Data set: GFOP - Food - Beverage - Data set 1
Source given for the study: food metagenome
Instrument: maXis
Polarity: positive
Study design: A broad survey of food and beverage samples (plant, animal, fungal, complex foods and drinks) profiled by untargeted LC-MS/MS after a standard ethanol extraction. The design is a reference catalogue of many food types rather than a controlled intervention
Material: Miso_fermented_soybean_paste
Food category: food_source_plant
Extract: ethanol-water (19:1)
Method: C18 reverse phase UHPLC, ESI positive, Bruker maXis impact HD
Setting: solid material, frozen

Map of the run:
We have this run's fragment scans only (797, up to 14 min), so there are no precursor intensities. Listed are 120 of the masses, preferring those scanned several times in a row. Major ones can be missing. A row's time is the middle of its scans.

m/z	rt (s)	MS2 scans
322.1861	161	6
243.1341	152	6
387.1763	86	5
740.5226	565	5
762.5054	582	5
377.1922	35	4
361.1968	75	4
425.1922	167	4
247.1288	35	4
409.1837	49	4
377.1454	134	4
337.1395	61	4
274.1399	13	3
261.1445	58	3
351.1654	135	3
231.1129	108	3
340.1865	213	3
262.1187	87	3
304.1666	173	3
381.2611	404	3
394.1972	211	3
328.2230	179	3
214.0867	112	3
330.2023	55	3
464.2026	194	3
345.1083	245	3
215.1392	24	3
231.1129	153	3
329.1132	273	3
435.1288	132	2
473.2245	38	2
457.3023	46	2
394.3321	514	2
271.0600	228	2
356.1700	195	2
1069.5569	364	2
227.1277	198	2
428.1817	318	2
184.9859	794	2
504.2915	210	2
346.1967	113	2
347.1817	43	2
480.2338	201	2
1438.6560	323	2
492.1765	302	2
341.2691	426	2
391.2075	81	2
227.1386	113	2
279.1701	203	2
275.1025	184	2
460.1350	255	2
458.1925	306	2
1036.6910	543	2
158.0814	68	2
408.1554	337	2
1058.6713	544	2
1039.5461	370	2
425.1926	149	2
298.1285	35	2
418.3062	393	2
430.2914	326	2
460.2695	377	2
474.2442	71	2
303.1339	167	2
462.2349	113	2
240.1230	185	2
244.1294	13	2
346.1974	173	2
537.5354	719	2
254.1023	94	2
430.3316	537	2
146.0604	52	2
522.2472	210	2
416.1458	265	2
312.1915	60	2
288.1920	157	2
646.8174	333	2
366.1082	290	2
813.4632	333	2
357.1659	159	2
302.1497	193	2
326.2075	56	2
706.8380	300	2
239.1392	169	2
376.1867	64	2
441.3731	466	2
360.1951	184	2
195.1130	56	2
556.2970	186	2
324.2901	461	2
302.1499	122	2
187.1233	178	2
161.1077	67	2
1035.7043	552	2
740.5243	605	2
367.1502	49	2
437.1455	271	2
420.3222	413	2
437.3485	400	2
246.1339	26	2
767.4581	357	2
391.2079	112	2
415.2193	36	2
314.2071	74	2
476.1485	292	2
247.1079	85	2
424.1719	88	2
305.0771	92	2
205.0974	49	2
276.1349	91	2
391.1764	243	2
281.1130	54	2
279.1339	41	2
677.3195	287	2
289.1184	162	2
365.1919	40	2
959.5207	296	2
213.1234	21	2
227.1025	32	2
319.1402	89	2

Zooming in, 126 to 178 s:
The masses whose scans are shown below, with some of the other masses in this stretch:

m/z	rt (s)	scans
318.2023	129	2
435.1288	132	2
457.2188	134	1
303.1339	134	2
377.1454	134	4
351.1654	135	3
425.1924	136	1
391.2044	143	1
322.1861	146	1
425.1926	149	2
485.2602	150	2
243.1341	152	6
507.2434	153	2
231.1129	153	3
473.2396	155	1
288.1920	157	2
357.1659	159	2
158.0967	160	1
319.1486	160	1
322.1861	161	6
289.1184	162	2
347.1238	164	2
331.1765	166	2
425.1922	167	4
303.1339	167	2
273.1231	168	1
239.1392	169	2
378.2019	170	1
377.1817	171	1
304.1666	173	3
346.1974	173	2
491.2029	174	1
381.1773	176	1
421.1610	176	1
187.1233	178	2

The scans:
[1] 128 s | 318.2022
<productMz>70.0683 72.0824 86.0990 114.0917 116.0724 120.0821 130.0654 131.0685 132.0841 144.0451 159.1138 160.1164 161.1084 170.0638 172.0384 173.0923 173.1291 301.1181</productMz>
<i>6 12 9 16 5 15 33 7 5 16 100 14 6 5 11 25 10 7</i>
Tentative composition C14H28N3O5+. (p = 0.52). Likely class: Carboxylic acids and derivatives.
Chance of each structure for C14H27N3O5 [M+H]+: Ser-Val-Leu, CC(C)CC(NC(=O)C(NC(=O)C(N)CO)C(C)C)C(=O)O, p=0.15; Ser-Val-Ile, CCC(C)C(NC(=O)C(NC(=O)C(N)CO)C(C)C)C(=O)O, p=0.05; Leu-Ser-Val, CC(C)CC(N)C(=O)NC(CO)C(=O)NC(C(=O)O)C(C)C, p=0.04; Val-Ser-Ile, CCC(C)C(NC(=O)C(CO)NC(=O)C(N)C(C)C)C(=O)O, p=0.03; other, p=0.73

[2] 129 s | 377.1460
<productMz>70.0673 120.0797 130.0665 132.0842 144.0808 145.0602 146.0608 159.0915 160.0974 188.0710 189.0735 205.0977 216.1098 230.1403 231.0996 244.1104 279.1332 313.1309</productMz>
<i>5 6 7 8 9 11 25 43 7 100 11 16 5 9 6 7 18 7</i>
[M+H]+ of C17H20N4O6; probably NC(CC(=O)O)C(=O)NCC(=O)NC(Cc1c[nH]c2ccccc12)C(=O)O or a near isomer. (p = 0.70)

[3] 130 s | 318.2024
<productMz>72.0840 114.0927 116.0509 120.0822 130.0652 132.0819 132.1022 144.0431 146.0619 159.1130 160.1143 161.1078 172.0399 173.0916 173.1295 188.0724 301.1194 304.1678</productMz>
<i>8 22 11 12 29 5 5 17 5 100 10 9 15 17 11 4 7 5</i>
Ion C14H28N3O5+, likely [M+H]+ of C14H27N3O5; structure open. (p = 0.77). Likely class: Carboxylic acids and derivatives.
Chance of each structure for C14H27N3O5 [M+H]+: Ser-Val-Leu, CC(C)CC(NC(=O)C(NC(=O)C(N)CO)C(C)C)C(=O)O, p=0.23; Ser-Val-Ile, CCC(C)C(NC(=O)C(NC(=O)C(N)CO)C(C)C)C(=O)O, p=0.09; Val-Ser-Ile, CCC(C)C(NC(=O)C(CO)NC(=O)C(N)C(C)C)C(=O)O, p=0.07; Val-Ser-Leu, CC(C)CC(NC(=O)C(CO)NC(=O)C(N)C(C)C)C(=O)O, p=0.04; other, p=0.57

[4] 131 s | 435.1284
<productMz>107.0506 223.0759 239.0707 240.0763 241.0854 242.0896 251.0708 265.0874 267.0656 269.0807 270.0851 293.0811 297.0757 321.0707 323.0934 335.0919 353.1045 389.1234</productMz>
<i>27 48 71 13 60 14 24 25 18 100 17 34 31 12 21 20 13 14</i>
Ion C21H23O10+, likely [M+H]+ of C21H22O10; structure open. (p = 0.96).
Chance of each structure for C21H22O10 [M+H]+: O=C1c2ccc(O)c(C3OC(CO)C(O)C(O)C3O)c2OC1(O)Cc1ccc(O)cc1, p=0.24; other, p=0.76

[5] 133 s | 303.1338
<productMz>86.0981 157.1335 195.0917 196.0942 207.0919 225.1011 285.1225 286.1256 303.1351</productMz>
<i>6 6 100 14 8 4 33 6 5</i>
Tentatively Aspergillspin B, OCC(O)C(O)CC(O)c1nccc2c1[nH]c1ccccc12 (C16H18N2O4, [M+H]+). (p = 0.63). Likely class: Harmala alkaloids.
Chance of each structure for C16H18N2O4 [M+H]+: Aspergillspin B, OCC(O)C(O)CC(O)c1nccc2c1[nH]c1ccccc12, p=0.63; other, p=0.37

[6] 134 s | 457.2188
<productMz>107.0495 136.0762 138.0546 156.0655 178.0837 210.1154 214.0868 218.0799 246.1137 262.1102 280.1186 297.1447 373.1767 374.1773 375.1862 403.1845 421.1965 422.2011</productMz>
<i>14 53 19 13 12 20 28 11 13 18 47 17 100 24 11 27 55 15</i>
Ion C21H33N2O9+, likely [M+H]+ of C21H32N2O9; structure open. (p = 0.89) Likely class: Carboxylic acids and derivatives.

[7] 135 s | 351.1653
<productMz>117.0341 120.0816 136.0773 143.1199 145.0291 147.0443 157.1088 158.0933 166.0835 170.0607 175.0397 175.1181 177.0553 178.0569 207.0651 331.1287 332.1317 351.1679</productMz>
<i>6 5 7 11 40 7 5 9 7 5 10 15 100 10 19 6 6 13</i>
Ion C16H23N4O5+, likely [M+H]+ of C16H22N4O5; structure open. (p = 0.94). Likely class: Carboxylic acids and derivatives.
Chance of each structure for C16H22N4O5 [M+H]+: COc1cc(C=CC(=O)NC(CCCNC(=N)N)C(=O)O)ccc1O (in silico), p=0.20; COc1ccc(C=CC(=O)NC(CCCN=C(N)N)C(=O)O)cc1O, p=0.06; other, p=0.74

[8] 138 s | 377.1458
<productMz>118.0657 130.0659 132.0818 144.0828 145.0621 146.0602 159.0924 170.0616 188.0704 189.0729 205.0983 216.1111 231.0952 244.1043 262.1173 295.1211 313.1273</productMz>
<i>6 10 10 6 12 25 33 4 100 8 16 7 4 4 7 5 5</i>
[M+H]+ of C17H20N4O6; probably NC(CC(=O)O)C(=O)NCC(=O)NC(Cc1c[nH]c2ccccc12)C(=O)O or a near isomer. (p = 0.73)

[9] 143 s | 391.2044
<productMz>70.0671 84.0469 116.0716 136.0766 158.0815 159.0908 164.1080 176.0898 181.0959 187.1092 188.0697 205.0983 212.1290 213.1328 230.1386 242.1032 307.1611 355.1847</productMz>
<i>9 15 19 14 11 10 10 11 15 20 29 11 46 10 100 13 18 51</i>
Losses from the precursor: 2 H2O to 355.1847. Low-mass fragments fit 164.1080 C10H14NO+, 158.0815 C7H12NO3+, 136.0766 C8H10NO+, 116.0716 C5H10NO2+. No formula scored well. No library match.

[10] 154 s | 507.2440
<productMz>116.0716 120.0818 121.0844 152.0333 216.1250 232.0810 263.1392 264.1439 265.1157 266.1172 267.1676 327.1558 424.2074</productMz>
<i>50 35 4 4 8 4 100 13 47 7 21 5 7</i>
Composition C22H36N4NaO8+; not identified further. (p = 0.91).
Chance of each structure for C11H18N2O4 [2M+Na]+: Pyroglutamylleucine, CC(C)CC(NC(=O)C1CCC(=O)N1)C(=O)O, p=0.07; PyroglutamylIsoleucine, CCC(C)C(NC(=O)C1CCC(=O)N1)C(=O)O, p=0.05; other, p=0.88

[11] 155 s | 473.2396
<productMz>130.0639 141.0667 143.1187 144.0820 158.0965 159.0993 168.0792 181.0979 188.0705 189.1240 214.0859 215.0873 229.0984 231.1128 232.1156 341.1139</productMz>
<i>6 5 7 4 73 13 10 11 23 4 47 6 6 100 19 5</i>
Low-mass fragments fit 158.0965 C11H12N+, 143.1187 C7H15N2O+. No formula scored well. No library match.

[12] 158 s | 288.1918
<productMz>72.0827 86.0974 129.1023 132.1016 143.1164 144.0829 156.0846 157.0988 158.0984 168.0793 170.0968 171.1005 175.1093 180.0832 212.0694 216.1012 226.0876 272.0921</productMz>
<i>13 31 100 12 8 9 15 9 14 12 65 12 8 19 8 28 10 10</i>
Ion C13H26N3O4+, likely [M+H]+ of C13H25N3O4; structure open. A better scan would help confirm this. (p = 0.86)

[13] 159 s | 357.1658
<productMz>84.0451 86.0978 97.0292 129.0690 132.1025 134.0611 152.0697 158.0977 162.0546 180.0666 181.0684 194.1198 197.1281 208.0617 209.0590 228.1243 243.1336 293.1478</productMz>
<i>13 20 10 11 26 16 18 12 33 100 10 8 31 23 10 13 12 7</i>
Losses from the precursor: C5H7NO3 to 228.1243. Low-mass fragments fit 132.1025 C6H14NO2+, 97.0292 C5H5O2+, 84.0451 C4H6NO+. No formula scored well. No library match.

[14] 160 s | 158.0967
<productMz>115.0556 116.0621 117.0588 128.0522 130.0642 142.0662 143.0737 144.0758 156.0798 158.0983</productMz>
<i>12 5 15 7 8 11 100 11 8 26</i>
Composition C11H12N+; not identified further. May be an in-source fragment. (p = 0.98)

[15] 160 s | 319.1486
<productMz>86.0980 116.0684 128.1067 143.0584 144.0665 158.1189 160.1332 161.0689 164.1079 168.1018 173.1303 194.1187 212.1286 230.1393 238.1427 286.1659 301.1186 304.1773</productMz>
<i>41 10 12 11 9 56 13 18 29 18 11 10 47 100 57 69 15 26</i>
Losses from the precursor: C8H13NO5 to 116.0684. Low-mass fragments fit 164.1079 C10H14NO+. No formula scored well. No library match.

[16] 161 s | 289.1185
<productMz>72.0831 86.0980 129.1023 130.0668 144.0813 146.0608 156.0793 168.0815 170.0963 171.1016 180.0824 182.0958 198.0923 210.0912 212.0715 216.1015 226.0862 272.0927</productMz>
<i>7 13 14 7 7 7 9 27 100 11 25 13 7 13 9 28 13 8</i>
Ion C15H17N2O4+, likely [M+H]+ of C15H16N2O4; structure open. (p = 0.97).
Chance of each structure for C15H16N2O4 [M+H]+: O=C(O)CCC1NC(C(=O)O)Cc2c1[nH]c1ccccc21, p=0.49; O=C(O)CCC1(C(=O)O)NCCc2c1[nH]c1ccccc21, p=0.09; other, p=0.42

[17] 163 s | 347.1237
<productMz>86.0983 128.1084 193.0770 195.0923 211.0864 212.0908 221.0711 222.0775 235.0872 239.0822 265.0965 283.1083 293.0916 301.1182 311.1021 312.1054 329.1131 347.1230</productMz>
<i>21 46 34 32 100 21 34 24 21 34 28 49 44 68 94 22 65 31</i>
Ion C17H19N2O6+, likely [M+H]+ of C17H18N2O6; structure open. (p = 0.98).
Chance of each structure for C17H18N2O6 [M+H]+: O=C(O)c1cc2c([nH]c3ccccc32)c(C(O)CC(O)C(O)CO)n1 (in silico), p=0.14; other, p=0.86

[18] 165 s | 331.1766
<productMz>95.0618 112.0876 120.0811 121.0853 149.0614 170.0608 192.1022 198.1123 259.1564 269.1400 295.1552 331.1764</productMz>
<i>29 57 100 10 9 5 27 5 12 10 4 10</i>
Ion C17H23N4O3+, likely [M+H]+ of C17H22N4O3; structure open. (p = 0.95). Likely class: Carboxylic acids and derivatives.
Chance of each structure for C17H22N4O3 [M+H]+: CC(O)C(=O)NC(Cc1ccccc1)C(=O)NCCc1cnc[nH]1 (in silico), p=0.21; other, p=0.79

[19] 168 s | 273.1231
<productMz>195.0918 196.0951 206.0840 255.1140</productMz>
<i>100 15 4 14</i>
Losses from the precursor: H2O to 255.1140. Tentatively 4-(9H-Pyrido[3,4-b]indol-1-yl)-1,2,4-butanetriol, OCC(O)CC(O)c1nccc2c1[nH]c1ccccc12 (C15H16N2O3, [M+H]+). (p = 0.54). Likely class: Harmala alkaloids.
Chance of each structure for C15H16N2O3 [M+H]+: 4-(9H-Pyrido[3,4-b]indol-1-yl)-1,2,4-butanetriol, OCC(O)CC(O)c1nccc2c1[nH]c1ccccc12, p=0.54; Cc1cnc(C(O)C(O)CO)c2[nH]c3ccccc3c12 (in silico), p=0.03; other, p=0.43

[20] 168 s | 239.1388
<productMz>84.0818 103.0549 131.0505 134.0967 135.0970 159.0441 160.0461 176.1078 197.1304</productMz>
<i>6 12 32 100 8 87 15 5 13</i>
Ion C12H19N2O3+, likely [M+H]+ of C12H18N2O3; structure open. (p = 0.90) Likely class: Carboxylic acids and derivatives. A better scan would help confirm this.

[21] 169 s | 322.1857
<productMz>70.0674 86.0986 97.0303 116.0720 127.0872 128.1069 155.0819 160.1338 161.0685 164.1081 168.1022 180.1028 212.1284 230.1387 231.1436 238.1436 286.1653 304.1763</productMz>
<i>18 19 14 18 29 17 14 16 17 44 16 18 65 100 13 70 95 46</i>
Ion C14H28NO7+, likely [M+H]+ of C14H27NO7; structure open. (p = 0.96). Likely class: Carboxylic acids and derivatives.
Chance of each structure for C14H27NO7 [M+H]+: CCOC(=O)C(CC(C)C)NCC(=O)C(O)C(O)C(O)CO (in silico), p=0.10; other, p=0.90

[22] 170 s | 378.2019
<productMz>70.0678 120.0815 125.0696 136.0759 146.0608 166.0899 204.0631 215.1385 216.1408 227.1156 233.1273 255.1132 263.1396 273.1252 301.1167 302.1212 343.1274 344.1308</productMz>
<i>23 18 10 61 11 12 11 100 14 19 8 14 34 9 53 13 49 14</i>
Composition C19H28N3O5+; not identified further. A better scan would help confirm this.

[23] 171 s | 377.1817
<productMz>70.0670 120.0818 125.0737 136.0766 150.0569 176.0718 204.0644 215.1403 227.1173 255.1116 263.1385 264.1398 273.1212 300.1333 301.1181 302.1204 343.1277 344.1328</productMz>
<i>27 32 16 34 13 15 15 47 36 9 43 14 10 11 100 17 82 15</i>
Low-mass fragments fit 136.0766 C8H10NO+, 120.0818 C8H10N+. Possible markers: 136.0766 (tyrosine immonium), 120.0818 (phenylalanine immonium). No formula scored well. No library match.

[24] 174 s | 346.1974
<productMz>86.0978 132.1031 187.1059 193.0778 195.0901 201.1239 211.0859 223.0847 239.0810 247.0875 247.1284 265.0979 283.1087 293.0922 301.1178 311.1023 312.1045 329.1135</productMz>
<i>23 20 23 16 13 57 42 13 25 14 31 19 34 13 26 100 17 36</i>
Composition C15H28N3O6+; not identified further. A better scan would help confirm this. Much of the strong signal is not assigned to this ion.

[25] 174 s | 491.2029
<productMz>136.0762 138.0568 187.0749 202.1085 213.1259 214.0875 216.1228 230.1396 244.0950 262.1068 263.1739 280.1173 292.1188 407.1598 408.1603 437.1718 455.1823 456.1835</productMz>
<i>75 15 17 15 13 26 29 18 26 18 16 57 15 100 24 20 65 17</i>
Losses from the precursor: 2 H2O to 455.1823, 3 H2O to 437.1718. Low-mass fragments fit 136.0762 C8H10NO+. Possible markers: 136.0762 (tyrosine immonium). No formula scored well. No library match.

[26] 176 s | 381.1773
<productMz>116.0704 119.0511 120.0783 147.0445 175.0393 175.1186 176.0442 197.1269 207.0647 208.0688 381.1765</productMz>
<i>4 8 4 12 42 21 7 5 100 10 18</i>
Ion C17H25N4O6+, likely [M+H]+ of C17H24N4O6; structure open. (p = 0.97). Likely class: Carboxylic acids and derivatives.
Chance of each structure for C17H24N4O6 [M+H]+: COc1cc(C=CC(=O)NC(CCCNC(=N)N)C(=O)O)cc(OC)c1O (in silico), p=0.13; other, p=0.87

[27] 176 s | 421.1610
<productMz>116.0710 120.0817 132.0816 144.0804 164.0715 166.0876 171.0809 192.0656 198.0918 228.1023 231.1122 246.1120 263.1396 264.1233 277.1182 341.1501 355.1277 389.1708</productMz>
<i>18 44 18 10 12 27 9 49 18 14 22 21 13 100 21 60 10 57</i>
Low-mass fragments fit 132.0816 C9H10N+, 120.0817 C8H10N+, 116.0710 C5H10NO2+. Possible markers: 120.0817 (phenylalanine immonium). No formula scored well. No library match.

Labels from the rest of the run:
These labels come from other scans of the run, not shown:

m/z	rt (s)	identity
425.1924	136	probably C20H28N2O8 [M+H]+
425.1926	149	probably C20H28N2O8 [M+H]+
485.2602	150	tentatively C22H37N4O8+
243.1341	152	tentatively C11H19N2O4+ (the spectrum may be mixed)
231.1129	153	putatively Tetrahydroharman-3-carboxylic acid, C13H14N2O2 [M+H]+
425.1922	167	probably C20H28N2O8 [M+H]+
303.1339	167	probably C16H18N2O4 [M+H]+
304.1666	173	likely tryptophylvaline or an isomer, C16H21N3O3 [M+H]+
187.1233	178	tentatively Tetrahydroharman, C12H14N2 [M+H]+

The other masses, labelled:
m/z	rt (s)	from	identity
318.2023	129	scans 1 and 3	probably C14H27N3O5 [M+H]+
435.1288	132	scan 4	probably C21H22O10 [M+H]+
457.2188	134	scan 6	probably C21H32N2O9 [M+H]+
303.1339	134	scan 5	tentatively Aspergillspin B, C16H18N2O4 [M+H]+
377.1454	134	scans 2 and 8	likely NC(CC(=O)O)C(=O)NCC(=O)NC(Cc1c[nH]c2ccccc12)C(=O)O or an isomer, C17H20N4O6 [M+H]+
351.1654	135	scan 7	probably C16H22N4O5 [M+H]+
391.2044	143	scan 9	unknown
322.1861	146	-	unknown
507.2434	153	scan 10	C22H36N4NaO8+
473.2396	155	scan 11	unknown
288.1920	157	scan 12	probably C13H25N3O4 [M+H]+
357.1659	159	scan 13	unknown
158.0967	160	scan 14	probably C11H12N+
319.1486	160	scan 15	unknown
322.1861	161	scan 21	probably C14H27NO7 [M+H]+
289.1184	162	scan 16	probably C15H16N2O4 [M+H]+
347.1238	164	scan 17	probably C17H18N2O6 [M+H]+
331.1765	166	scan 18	probably C17H22N4O3 [M+H]+
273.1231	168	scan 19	tentatively 4-(9H-Pyrido[3,4-b]indol-1-yl)-1,2,4-butanetriol, C15H16N2O3 [M+H]+
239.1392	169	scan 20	probably C12H18N2O3 [M+H]+
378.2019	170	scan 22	probably C19H28N3O5+
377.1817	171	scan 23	unknown
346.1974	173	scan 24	probably C15H28N3O6+ (the spectrum may be mixed)
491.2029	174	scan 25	unknown
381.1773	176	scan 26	probably C17H24N4O6 [M+H]+
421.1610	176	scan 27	unknown